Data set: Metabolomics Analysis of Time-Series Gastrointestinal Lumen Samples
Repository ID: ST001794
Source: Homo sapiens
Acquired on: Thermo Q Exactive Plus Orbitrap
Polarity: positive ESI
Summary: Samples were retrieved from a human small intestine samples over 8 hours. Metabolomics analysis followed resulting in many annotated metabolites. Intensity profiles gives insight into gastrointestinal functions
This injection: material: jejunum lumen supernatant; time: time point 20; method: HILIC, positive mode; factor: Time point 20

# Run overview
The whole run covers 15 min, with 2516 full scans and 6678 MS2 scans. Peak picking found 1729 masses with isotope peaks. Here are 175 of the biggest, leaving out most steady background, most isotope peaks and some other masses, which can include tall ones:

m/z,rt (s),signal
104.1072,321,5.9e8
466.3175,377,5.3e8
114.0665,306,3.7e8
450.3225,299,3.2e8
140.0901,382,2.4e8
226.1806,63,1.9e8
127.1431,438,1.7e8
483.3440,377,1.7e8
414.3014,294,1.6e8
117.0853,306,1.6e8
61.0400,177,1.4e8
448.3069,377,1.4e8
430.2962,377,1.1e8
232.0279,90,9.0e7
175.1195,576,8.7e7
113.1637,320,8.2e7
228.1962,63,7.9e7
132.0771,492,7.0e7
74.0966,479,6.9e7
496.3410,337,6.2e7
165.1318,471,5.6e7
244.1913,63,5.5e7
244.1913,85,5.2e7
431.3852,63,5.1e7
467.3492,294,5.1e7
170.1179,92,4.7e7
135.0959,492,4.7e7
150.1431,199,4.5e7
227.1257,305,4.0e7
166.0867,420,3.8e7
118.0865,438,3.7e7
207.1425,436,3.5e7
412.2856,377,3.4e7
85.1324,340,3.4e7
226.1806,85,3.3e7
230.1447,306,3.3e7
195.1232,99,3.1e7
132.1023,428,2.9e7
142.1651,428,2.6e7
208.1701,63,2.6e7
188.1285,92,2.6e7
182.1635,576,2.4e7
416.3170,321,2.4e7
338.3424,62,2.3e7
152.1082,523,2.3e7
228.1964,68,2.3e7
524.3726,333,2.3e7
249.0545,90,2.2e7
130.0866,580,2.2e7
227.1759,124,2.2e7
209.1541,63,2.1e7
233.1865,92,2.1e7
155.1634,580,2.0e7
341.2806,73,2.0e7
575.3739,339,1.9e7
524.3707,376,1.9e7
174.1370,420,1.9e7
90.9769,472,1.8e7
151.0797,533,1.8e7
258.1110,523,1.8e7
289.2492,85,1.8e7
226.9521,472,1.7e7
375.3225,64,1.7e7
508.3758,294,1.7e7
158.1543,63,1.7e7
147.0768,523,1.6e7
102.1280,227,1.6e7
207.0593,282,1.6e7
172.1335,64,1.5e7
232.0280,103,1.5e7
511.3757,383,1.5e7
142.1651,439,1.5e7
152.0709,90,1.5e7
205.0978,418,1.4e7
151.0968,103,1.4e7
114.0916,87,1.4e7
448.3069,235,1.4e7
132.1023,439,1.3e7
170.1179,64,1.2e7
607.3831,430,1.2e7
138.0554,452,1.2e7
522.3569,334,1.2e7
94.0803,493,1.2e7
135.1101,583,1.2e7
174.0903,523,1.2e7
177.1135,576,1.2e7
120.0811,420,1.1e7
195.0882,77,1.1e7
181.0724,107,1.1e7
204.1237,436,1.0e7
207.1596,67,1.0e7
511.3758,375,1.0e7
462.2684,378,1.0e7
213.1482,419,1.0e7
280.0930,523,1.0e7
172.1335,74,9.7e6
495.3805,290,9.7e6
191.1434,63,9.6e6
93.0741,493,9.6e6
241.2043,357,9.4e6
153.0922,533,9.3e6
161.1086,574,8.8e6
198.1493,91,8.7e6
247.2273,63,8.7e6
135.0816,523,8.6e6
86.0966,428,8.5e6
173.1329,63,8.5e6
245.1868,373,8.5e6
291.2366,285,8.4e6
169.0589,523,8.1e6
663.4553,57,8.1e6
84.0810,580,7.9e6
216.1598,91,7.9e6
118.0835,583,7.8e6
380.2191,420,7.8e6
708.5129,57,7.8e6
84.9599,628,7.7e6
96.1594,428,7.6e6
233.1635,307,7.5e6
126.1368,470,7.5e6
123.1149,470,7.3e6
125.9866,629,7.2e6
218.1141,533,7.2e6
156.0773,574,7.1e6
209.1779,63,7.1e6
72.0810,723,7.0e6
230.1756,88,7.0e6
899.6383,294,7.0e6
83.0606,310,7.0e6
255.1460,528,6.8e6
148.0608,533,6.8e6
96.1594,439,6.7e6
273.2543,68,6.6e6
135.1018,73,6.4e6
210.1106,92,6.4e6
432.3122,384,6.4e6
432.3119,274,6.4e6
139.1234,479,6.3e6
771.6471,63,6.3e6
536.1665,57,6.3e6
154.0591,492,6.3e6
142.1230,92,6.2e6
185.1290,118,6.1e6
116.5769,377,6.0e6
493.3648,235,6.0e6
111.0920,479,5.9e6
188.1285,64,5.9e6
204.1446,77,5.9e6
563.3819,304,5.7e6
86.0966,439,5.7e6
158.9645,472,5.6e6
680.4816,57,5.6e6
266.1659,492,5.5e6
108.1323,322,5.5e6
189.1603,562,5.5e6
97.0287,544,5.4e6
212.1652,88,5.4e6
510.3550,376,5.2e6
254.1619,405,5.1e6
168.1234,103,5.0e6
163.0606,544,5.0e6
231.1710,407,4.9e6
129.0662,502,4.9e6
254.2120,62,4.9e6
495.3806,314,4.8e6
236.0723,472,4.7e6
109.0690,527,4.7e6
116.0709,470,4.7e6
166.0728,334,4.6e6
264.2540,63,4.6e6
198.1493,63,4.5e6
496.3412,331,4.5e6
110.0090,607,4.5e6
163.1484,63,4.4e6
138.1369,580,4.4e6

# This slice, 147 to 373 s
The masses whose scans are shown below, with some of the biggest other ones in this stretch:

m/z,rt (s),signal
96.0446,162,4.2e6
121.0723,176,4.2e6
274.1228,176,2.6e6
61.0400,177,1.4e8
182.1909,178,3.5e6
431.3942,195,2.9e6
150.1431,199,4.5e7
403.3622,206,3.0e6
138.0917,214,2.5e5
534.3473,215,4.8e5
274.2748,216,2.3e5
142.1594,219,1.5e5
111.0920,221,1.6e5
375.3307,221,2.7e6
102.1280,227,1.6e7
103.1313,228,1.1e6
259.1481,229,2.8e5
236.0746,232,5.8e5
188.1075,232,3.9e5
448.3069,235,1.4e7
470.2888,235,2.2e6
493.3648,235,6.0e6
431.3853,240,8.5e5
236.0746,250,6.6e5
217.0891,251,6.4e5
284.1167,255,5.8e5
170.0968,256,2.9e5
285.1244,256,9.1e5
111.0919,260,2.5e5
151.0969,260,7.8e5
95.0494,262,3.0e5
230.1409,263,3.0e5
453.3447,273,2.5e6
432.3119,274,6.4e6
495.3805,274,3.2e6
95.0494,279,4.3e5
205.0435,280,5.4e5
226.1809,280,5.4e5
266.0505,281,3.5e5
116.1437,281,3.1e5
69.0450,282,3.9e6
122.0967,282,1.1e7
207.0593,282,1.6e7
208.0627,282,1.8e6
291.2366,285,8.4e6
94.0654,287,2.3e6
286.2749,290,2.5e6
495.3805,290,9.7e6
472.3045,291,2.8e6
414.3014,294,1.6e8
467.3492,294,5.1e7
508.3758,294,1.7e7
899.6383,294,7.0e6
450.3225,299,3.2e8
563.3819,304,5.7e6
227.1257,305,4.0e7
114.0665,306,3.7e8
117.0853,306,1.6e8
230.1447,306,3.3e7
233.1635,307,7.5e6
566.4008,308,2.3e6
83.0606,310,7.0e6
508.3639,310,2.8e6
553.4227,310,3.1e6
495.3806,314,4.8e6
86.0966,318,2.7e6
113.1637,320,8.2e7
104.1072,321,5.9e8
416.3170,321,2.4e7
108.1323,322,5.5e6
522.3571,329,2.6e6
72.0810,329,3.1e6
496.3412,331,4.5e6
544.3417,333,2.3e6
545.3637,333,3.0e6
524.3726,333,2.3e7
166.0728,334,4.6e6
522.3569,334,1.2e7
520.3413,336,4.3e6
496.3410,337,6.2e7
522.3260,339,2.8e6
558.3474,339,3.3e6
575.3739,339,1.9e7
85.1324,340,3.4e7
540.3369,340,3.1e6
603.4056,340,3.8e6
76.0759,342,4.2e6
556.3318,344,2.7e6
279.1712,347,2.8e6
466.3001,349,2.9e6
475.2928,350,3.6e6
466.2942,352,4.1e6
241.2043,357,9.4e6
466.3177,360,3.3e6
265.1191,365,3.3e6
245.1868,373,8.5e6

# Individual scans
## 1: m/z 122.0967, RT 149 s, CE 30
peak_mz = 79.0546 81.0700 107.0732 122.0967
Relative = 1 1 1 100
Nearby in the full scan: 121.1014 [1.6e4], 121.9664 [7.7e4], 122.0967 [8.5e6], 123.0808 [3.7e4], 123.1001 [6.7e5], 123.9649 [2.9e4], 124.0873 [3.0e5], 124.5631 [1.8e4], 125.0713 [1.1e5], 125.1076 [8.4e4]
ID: Ion formula C8H12N+; adduct and structure open. (p = 1.00).
Peak assignments:
- 122.0967: precursor
- 107.0732: C7H9N+•
- 81.0700: C6H9+ loss of C2H3N
- 79.0546: C6H7+ loss of C2H5N

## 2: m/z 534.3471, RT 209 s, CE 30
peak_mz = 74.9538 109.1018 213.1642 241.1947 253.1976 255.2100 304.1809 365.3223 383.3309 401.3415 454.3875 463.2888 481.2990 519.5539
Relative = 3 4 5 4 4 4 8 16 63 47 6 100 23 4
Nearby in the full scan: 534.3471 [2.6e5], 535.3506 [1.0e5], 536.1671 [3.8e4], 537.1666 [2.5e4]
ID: Ion C27H52NO7S+, likely [M+NH4]+ of C27H48O7S; structure open.

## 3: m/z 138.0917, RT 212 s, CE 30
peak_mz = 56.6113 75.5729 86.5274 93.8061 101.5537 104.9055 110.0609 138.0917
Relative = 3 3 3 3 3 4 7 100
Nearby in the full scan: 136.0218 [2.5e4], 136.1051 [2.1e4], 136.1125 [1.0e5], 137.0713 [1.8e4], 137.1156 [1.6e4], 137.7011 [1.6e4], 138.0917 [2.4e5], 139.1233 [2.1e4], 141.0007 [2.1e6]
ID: Ion formula C8H12NO+; adduct and structure open. A better scan would help confirm this.

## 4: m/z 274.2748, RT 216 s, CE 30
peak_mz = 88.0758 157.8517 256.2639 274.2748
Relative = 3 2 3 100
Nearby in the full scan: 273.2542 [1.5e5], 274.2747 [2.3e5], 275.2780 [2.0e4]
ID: Ion formula C16H36NO2+; adduct and structure open. (p = 1.00).
Peak assignments:
- 274.2748: precursor
- 256.2639: C16H34NO+ loss of H2O
- 88.0758: C4H10NO+

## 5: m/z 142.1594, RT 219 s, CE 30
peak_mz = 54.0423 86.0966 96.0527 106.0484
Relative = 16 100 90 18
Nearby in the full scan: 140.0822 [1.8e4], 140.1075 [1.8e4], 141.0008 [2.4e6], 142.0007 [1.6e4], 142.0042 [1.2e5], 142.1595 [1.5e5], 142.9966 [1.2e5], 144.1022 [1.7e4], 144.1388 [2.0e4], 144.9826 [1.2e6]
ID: Ion formula C9H20N+; adduct and structure open. Some main peaks are unassigned, so the spectrum may be mixed.

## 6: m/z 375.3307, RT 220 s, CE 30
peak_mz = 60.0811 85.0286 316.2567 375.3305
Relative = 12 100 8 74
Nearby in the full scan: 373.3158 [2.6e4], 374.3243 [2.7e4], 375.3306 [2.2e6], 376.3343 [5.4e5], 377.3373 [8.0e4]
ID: Small ions: 85.0286 C4H5O2+, 60.0811 C3H10N+.

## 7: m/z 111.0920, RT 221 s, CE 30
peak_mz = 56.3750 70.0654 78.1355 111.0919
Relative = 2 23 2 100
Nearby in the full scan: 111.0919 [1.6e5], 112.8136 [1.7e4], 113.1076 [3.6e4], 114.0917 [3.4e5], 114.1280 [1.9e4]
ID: Ion formula C6H11N2+; adduct and structure open. A better scan would help confirm this. (p = 0.97).
Peak assignments:
- 111.0919: precursor
- 70.0654: C4H8N+ loss of C2H3N

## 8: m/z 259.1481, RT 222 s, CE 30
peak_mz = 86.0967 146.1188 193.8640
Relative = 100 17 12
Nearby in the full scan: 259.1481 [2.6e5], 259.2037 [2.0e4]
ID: Tentative composition C12H23N2O2S+. This ion alone may not settle the call. (p = 0.84).
Peak assignments:
- 146.1188: C7H16NO2+
- 86.0967: C5H12N+

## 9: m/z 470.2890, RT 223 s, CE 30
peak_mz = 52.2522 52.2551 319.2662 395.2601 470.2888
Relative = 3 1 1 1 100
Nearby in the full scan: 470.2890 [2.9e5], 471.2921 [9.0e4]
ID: Tentative composition C26H41NNaO5+. A better scan would help confirm this.

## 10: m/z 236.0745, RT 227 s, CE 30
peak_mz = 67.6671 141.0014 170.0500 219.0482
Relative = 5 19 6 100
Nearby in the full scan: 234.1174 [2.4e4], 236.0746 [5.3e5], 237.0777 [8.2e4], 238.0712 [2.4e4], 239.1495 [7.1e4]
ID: Ion formula C12H14NO2S+; adduct and structure open. (p = 0.91).
Peak assignments:
- 219.0482: C12H11O2S+ loss of NH3
- 141.0014: C6H5O2S+ loss of C6H9N

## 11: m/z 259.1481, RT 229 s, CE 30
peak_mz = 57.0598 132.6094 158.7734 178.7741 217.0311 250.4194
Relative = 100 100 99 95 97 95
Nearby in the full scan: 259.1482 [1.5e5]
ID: Tentative composition C12H23N2O2S+. This ion alone may not settle the call. Some main peaks are unassigned, so the spectrum may be mixed.

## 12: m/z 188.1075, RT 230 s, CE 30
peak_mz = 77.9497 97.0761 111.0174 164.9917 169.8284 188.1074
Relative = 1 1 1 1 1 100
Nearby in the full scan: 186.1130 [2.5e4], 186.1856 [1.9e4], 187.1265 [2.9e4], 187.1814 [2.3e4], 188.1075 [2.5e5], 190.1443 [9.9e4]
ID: Ion formula C12H14NO+; adduct and structure open. This ion alone may not settle the call.

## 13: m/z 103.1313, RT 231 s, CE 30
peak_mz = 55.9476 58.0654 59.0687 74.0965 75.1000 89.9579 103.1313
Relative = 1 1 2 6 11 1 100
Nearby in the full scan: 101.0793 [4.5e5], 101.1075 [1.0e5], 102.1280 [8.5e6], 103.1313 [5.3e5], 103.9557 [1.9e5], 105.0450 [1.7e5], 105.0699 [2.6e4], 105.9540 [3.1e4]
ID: Ion formula C6H16N+; adduct and structure open. What was isolated is the M+1 isotope of that ion.

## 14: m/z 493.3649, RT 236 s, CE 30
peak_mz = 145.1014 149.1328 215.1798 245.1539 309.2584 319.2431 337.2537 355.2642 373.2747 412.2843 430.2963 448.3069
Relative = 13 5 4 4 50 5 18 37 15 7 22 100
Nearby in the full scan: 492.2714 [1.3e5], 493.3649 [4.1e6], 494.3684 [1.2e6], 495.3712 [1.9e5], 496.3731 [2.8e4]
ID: Ion C28H49N2O5+, likely [M+NH4]+ of C28H45NO5; structure open. (p = 0.81).
Peak assignments:
- 448.3069: C26H42NO5+ loss of C2H7N
- 430.2963: C26H40NO4+
- 373.2747: C24H37O3+
- 215.1798: C16H23+
- 149.1328: C11H17+
- 145.1014: C11H13+

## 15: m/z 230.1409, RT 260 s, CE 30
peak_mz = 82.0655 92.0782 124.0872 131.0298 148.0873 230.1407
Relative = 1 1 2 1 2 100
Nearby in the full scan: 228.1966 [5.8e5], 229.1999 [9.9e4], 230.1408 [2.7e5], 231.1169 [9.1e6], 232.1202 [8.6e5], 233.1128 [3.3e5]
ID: Ion formula C12H16N5+; adduct and structure open. A better scan would help confirm this. (p = 0.98).
Peak assignments:
- 230.1407: precursor
- 148.0873: C8H10N3+ loss of C4H6N2
- 124.0872: C6H10N3+
- 82.0655: C5H8N+

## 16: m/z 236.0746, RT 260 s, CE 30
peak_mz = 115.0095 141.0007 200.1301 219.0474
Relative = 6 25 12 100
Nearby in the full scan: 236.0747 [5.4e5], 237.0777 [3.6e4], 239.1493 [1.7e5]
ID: Tentative composition C12H14NO2S+. (p = 0.88).
Peak assignments:
- 219.0474: C12H11O2S+ loss of NH3
- 141.0007: C6H5O2S+ loss of C6H9N

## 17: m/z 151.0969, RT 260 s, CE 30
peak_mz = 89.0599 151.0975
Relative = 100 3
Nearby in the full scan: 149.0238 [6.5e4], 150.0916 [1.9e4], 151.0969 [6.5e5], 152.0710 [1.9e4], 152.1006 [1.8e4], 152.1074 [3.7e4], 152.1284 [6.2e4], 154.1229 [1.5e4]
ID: Ion C6H15O4+, likely [M+H]+ of C6H14O4; structure open. (p = 0.81).
Structure candidates for C6H14O4 [M+H]+, most likely first:
- 41% Triethylene glycol, OCCOCCOCCO
- 59% other
Peak assignments:
- 151.0975: precursor
- 89.0599: C4H9O2+ loss of C2H6O2

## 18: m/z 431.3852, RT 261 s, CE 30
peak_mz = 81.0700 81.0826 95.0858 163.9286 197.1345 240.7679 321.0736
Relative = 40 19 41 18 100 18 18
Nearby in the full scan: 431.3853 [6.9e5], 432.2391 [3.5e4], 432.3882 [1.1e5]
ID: Tentative composition C24H51N2O4+. A better scan would help confirm this. Some main peaks are unassigned, so the spectrum may be mixed.

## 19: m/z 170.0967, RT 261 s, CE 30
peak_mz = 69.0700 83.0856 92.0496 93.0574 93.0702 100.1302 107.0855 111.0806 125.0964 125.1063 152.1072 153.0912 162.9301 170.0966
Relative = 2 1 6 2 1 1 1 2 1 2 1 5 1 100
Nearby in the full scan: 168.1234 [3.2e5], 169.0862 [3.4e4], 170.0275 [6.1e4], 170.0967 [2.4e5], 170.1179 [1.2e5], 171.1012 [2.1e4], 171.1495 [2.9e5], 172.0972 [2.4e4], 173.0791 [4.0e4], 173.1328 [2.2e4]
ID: Tentative composition C12H12N+.

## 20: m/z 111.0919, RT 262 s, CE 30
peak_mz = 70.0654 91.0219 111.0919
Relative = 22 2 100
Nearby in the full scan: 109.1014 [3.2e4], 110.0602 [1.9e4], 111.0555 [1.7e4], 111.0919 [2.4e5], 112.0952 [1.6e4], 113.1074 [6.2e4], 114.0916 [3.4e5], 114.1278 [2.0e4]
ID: Ion formula C6H11N2+; adduct and structure open. A better scan would help confirm this. (p = 0.97).
Peak assignments:
- 111.0919: precursor
- 70.0654: C4H8N+ loss of C2H3N

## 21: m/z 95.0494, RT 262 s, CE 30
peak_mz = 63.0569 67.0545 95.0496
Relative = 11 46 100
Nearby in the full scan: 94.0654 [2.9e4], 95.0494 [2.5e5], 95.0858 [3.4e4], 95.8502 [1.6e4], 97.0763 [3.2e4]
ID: Ion formula C6H7O+; adduct and structure open. A better scan would help confirm this. (p = 0.91).
Peak assignments:
- 95.0496: precursor
- 67.0545: C5H7+ loss of CO

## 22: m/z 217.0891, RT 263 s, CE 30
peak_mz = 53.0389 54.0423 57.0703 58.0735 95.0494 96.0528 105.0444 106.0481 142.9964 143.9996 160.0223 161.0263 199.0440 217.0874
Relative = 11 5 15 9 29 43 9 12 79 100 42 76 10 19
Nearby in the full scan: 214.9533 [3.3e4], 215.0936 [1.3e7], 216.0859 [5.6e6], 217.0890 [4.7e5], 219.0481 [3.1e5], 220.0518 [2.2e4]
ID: Likely magnesium adduct ion: MgC4H16N3O4Na+. (p = 0.55)

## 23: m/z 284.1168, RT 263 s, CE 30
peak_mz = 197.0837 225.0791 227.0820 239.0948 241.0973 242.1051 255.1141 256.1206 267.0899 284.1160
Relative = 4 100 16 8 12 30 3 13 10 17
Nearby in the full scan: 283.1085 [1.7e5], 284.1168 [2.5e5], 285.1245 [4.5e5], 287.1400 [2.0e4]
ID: Ion C14H14N5O2+, likely [M+H]+ of C14H13N5O2; structure open.

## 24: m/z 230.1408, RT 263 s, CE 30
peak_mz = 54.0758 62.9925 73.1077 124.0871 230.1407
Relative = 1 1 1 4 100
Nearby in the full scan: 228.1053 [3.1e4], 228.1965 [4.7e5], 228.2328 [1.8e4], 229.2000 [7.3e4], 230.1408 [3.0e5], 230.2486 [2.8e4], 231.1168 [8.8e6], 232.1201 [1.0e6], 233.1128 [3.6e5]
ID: Ion formula C12H16N5+; adduct and structure open. A better scan would help confirm this. (p = 0.98).
Peak assignments:
- 230.1407: precursor
- 124.0871: C6H10N3+

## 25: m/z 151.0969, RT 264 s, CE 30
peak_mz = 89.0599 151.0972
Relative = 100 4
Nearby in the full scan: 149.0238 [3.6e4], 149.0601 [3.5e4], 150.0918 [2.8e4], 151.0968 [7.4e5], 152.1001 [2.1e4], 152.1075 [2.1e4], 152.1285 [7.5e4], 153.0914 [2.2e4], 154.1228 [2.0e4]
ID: [M+H]+ of C6H14O4, probably Triethylene glycol, OCCOCCOCCO. (p = 0.81). Class: Organooxygen compounds.
Structure candidates for C6H14O4 [M+H]+, most likely first:
- 81% Triethylene glycol, OCCOCCOCCO
- 19% other
Peak assignments:
- 151.0972: precursor
- 89.0599: C4H9O2+ (piece *CCOCCO)

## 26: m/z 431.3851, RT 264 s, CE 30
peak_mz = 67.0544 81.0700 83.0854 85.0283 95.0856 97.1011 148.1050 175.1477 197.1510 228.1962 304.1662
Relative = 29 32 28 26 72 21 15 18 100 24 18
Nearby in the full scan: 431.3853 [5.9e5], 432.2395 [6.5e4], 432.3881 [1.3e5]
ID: Tentative composition C24H51N2O4+. A better scan would help confirm this. (p = 0.77).
Peak assignments:
- 228.1962: C13H26NO2+
- 175.1477: C13H19+
- 97.1011: C7H13+
- 95.0856: C7H11+
- 85.0283: C4H5O2+
- 83.0854: C6H11+
- 81.0700: C6H9+
- 67.0544: C5H7+

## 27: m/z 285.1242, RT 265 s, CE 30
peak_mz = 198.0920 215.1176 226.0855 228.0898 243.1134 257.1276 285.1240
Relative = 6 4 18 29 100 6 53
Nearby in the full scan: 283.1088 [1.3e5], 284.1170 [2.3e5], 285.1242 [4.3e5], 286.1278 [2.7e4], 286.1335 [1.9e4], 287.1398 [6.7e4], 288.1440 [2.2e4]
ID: Ion C16H17N2O3+, likely [M+H]+ of C16H16N2O3; structure open. (p = 0.76).
Peak assignments:
- 285.1240: precursor
- 243.1134: C14H15N2O2+ loss of C2H2O
- 228.0898: C13H12N2O2+•
- 198.0920: C13H12NO+ loss of C3H5NO2

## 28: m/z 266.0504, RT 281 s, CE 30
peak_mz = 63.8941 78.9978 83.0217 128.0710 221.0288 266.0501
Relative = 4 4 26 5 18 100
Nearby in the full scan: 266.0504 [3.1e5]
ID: Precursor loses CH3NO to 221.0288. Small ions: 128.0710 C6H10NO2+.

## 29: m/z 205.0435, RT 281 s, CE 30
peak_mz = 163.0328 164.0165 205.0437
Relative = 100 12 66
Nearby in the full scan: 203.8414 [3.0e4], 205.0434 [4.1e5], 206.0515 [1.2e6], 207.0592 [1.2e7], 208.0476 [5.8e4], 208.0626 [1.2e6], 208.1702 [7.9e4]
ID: Ion C10H9N2OS+, likely [M+H]+ of C10H8N2OS; structure open. A better scan would help confirm this. (p = 0.73).
Peak assignments:
- 205.0437: precursor
- 164.0165: C8H6NOS+ loss of C2H3N
- 163.0328: C8H7N2S+ loss of C2H2O

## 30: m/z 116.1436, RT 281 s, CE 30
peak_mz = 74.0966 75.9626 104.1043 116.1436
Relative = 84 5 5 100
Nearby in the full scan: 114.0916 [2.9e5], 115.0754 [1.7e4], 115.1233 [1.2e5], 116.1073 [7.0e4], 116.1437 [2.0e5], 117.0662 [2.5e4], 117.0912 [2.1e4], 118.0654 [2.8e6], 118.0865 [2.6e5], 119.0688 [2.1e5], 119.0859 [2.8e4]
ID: Ion C7H18N+, likely [M+H]+ of C7H17N; structure open. (p = 0.90). Class: Organonitrogen compounds.
Structure candidates for C7H17N [M+H]+, most likely first:
- 27% CCCN(CC)CC
- 8% Heptylamine, CCCCCCCN
- 4% N-methyl-N-propan-2-ylpropan-2-amine, CC(C)N(C)C(C)C
- 61% other
Peak assignments:
- 116.1436: precursor
- 74.0966: C4H12N+ loss of C3H6

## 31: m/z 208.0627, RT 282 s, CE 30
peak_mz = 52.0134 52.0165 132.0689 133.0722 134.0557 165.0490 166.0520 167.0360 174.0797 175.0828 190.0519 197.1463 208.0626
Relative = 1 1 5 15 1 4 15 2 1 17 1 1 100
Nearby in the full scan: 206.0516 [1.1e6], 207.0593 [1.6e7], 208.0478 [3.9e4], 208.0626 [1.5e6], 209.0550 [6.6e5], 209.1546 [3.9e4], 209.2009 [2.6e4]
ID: Ion formula C10H11N2OS+; adduct and structure open. What was isolated is the M+1 isotope of that ion.

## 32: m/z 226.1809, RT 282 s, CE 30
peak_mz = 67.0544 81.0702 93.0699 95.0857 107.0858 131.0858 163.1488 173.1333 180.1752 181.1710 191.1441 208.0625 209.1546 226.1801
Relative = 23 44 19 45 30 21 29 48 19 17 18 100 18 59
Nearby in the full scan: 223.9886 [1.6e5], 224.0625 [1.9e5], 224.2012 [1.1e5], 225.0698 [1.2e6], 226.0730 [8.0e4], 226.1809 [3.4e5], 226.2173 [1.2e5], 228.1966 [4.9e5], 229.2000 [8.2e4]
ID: Tentative composition C13H24NO2+. (p = 0.56).
Peak assignments:
- 226.1801: precursor
- 209.1546: C13H21O2+ loss of NH3
- 191.1441: C13H19O+ loss of H2O + NH3
- 180.1752: C12H22N+ loss of CH2O2
- 173.1333: C13H17+ loss of 2 H2O + NH3
- 163.1488: C12H19+ loss of CH5NO2
- 131.0858: C10H11+
- 107.0858: C8H11+
- 95.0857: C7H11+
- 93.0699: C7H9+
- 81.0702: C6H9+
- 67.0544: C5H7+

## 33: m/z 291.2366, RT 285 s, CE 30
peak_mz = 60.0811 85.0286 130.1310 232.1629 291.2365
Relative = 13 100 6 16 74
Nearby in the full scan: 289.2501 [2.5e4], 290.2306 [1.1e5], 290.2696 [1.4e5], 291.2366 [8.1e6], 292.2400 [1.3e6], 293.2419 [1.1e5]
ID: Precursor loses C3H9N to 232.1629. Small ions: 85.0286 C4H5O2+, 60.0811 C3H10N+.

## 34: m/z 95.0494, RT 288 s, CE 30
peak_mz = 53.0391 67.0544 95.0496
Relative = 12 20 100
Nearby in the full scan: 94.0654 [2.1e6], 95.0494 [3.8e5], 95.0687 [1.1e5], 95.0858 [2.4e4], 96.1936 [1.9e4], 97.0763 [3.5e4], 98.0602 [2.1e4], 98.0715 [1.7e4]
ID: Ion C6H7O+, likely [M+H]+ of C6H6O; structure open. (p = 0.86).
Structure candidates for C6H6O [M+H]+, most likely first:
- 41% Phenol, Oc1ccccc1
- 4% bicyclo[2.2.0]hex-5-en-2-one, O=C1CC2C=CC12
- 55% other
Peak assignments:
- 95.0496: precursor
- 67.0544: C5H7+ loss of CO
- 53.0391: C4H5+ loss of C2H2O

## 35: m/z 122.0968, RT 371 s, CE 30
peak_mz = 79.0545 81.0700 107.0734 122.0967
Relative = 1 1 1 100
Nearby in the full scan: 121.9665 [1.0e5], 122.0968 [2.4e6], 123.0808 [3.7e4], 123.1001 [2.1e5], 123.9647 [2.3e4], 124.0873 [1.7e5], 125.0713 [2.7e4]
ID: Ion formula C8H12N+; adduct and structure open. (p = 1.00).
Peak assignments:
- 122.0967: precursor
- 107.0734: C7H9N+•
- 81.0700: C6H9+ loss of C2H3N
- 79.0545: C6H7+ loss of C2H5N

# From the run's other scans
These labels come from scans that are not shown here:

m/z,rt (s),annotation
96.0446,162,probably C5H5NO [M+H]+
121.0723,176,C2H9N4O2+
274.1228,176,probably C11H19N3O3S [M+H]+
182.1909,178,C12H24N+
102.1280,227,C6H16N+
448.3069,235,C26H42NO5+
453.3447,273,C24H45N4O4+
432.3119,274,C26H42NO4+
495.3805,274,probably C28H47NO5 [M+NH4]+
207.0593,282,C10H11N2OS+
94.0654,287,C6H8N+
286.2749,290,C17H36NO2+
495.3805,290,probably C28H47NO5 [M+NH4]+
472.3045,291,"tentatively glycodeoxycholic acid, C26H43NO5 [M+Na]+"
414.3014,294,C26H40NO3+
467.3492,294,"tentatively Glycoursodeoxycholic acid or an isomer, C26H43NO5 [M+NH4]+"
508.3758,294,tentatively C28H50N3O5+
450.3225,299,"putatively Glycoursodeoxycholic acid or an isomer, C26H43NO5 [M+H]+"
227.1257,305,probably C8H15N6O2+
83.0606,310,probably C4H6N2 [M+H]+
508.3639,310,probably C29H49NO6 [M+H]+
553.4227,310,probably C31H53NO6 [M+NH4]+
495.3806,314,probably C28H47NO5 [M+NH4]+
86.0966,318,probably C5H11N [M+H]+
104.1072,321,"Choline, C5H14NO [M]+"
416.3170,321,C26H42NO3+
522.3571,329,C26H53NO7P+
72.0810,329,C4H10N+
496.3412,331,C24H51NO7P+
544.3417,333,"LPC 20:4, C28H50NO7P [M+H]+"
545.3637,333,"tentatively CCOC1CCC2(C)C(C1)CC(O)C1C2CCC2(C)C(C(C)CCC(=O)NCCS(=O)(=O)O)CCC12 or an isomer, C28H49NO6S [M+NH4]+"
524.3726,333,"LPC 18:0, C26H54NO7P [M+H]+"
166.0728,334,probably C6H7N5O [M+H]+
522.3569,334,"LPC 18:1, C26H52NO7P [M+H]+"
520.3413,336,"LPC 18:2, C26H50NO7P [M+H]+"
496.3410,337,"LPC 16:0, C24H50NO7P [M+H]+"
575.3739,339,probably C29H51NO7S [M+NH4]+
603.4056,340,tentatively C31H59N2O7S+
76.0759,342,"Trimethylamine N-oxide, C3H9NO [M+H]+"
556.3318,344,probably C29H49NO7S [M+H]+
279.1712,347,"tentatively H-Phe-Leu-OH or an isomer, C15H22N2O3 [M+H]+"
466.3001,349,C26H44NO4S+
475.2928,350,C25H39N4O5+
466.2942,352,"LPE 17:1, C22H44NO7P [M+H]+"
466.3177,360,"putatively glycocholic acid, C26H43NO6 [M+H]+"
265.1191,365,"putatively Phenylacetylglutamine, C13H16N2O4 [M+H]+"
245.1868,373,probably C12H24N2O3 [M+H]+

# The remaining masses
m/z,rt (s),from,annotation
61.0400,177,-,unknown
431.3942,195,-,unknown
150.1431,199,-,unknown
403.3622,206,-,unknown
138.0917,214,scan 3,probably C8H12NO+
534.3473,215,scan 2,probably C27H48O7S [M+NH4]+
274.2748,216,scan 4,C16H36NO2+
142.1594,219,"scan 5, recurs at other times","probably C9H20N+ (the spectrum may be mixed) (perhaps background, or a peak's tail)"
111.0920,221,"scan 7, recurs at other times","probably C6H11N2+ (perhaps background, or a peak's tail)"
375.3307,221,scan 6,unknown
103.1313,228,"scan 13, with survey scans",probably an isotope peak of 102.1280
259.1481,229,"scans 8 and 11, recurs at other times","tentatively C12H23N2O2S+ (perhaps background, or a peak's tail)"
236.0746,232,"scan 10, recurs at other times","C12H14NO2S+ (perhaps background, or a peak's tail)"
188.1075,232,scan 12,probably C12H14NO+
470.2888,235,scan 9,tentatively C26H41NNaO5+
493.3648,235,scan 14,probably C28H45NO5 [M+NH4]+
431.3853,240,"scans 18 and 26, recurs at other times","tentatively C24H51N2O4+ (the spectrum may be mixed) (perhaps background, or a peak's tail)"
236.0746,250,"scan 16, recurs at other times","tentatively C12H14NO2S+ (perhaps background, or a peak's tail)"
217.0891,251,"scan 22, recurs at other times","probably a magnesium adduct ion (perhaps background, or a peak's tail)"
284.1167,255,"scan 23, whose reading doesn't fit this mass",unknown
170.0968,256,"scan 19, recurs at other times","tentatively C12H12N+ (perhaps background, or a peak's tail)"
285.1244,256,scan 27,probably C16H16N2O3 [M+H]+
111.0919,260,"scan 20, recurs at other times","probably C6H11N2+ (perhaps background, or a peak's tail)"
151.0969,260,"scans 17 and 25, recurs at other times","likely Triethylene glycol, C6H14O4 [M+H]+, usually a lab contaminant (perhaps background, or a peak's tail)"
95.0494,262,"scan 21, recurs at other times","probably C6H7O+ (perhaps background, or a peak's tail)"
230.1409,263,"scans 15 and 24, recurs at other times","probably C12H16N5+ (perhaps background, or a peak's tail)"
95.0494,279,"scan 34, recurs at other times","probably C6H6O [M+H]+ (perhaps background, or a peak's tail)"
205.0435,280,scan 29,probably C10H8N2OS [M+H]+
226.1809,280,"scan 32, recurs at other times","tentatively C13H24NO2+ (perhaps background, or a peak's tail)"
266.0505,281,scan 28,unknown
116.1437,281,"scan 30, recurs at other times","probably C7H17N [M+H]+ (perhaps background, or a peak's tail)"
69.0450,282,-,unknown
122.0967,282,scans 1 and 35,C8H12N+
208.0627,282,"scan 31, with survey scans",probably an isotope peak of 207.0593
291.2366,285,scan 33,unknown
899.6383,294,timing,probably [2M+H]+ of the molecule that gives 467.3492 (tentatively Glycoursodeoxycholic acid or an isomer)
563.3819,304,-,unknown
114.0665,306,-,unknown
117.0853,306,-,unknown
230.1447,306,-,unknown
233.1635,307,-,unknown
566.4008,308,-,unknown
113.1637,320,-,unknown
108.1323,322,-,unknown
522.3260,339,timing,probably [M+H-2H2O]+ of the molecule that gives 575.3739 (C29H51NO7S)
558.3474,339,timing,probably [M+H]+ of the molecule that gives 575.3739 (C29H51NO7S)
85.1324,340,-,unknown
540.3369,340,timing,probably [M+H-H2O]+ of the molecule that gives 575.3739 (C29H51NO7S)
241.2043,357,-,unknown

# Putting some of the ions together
- At 294 s, 2 masses probably come from one molecule, tentatively Glycoursodeoxycholic acid or an isomer (C26H43NO5): 467.3492 [M+NH4]+ and 899.6383 [2M+H]+.
- At 339 s, 4 masses probably come from one molecule, C29H51NO7S: 575.3739 [M+NH4]+, 558.3474 [M+H]+, 540.3369 [M+H-H2O]+ and 522.3260 [M+H-2H2O]+.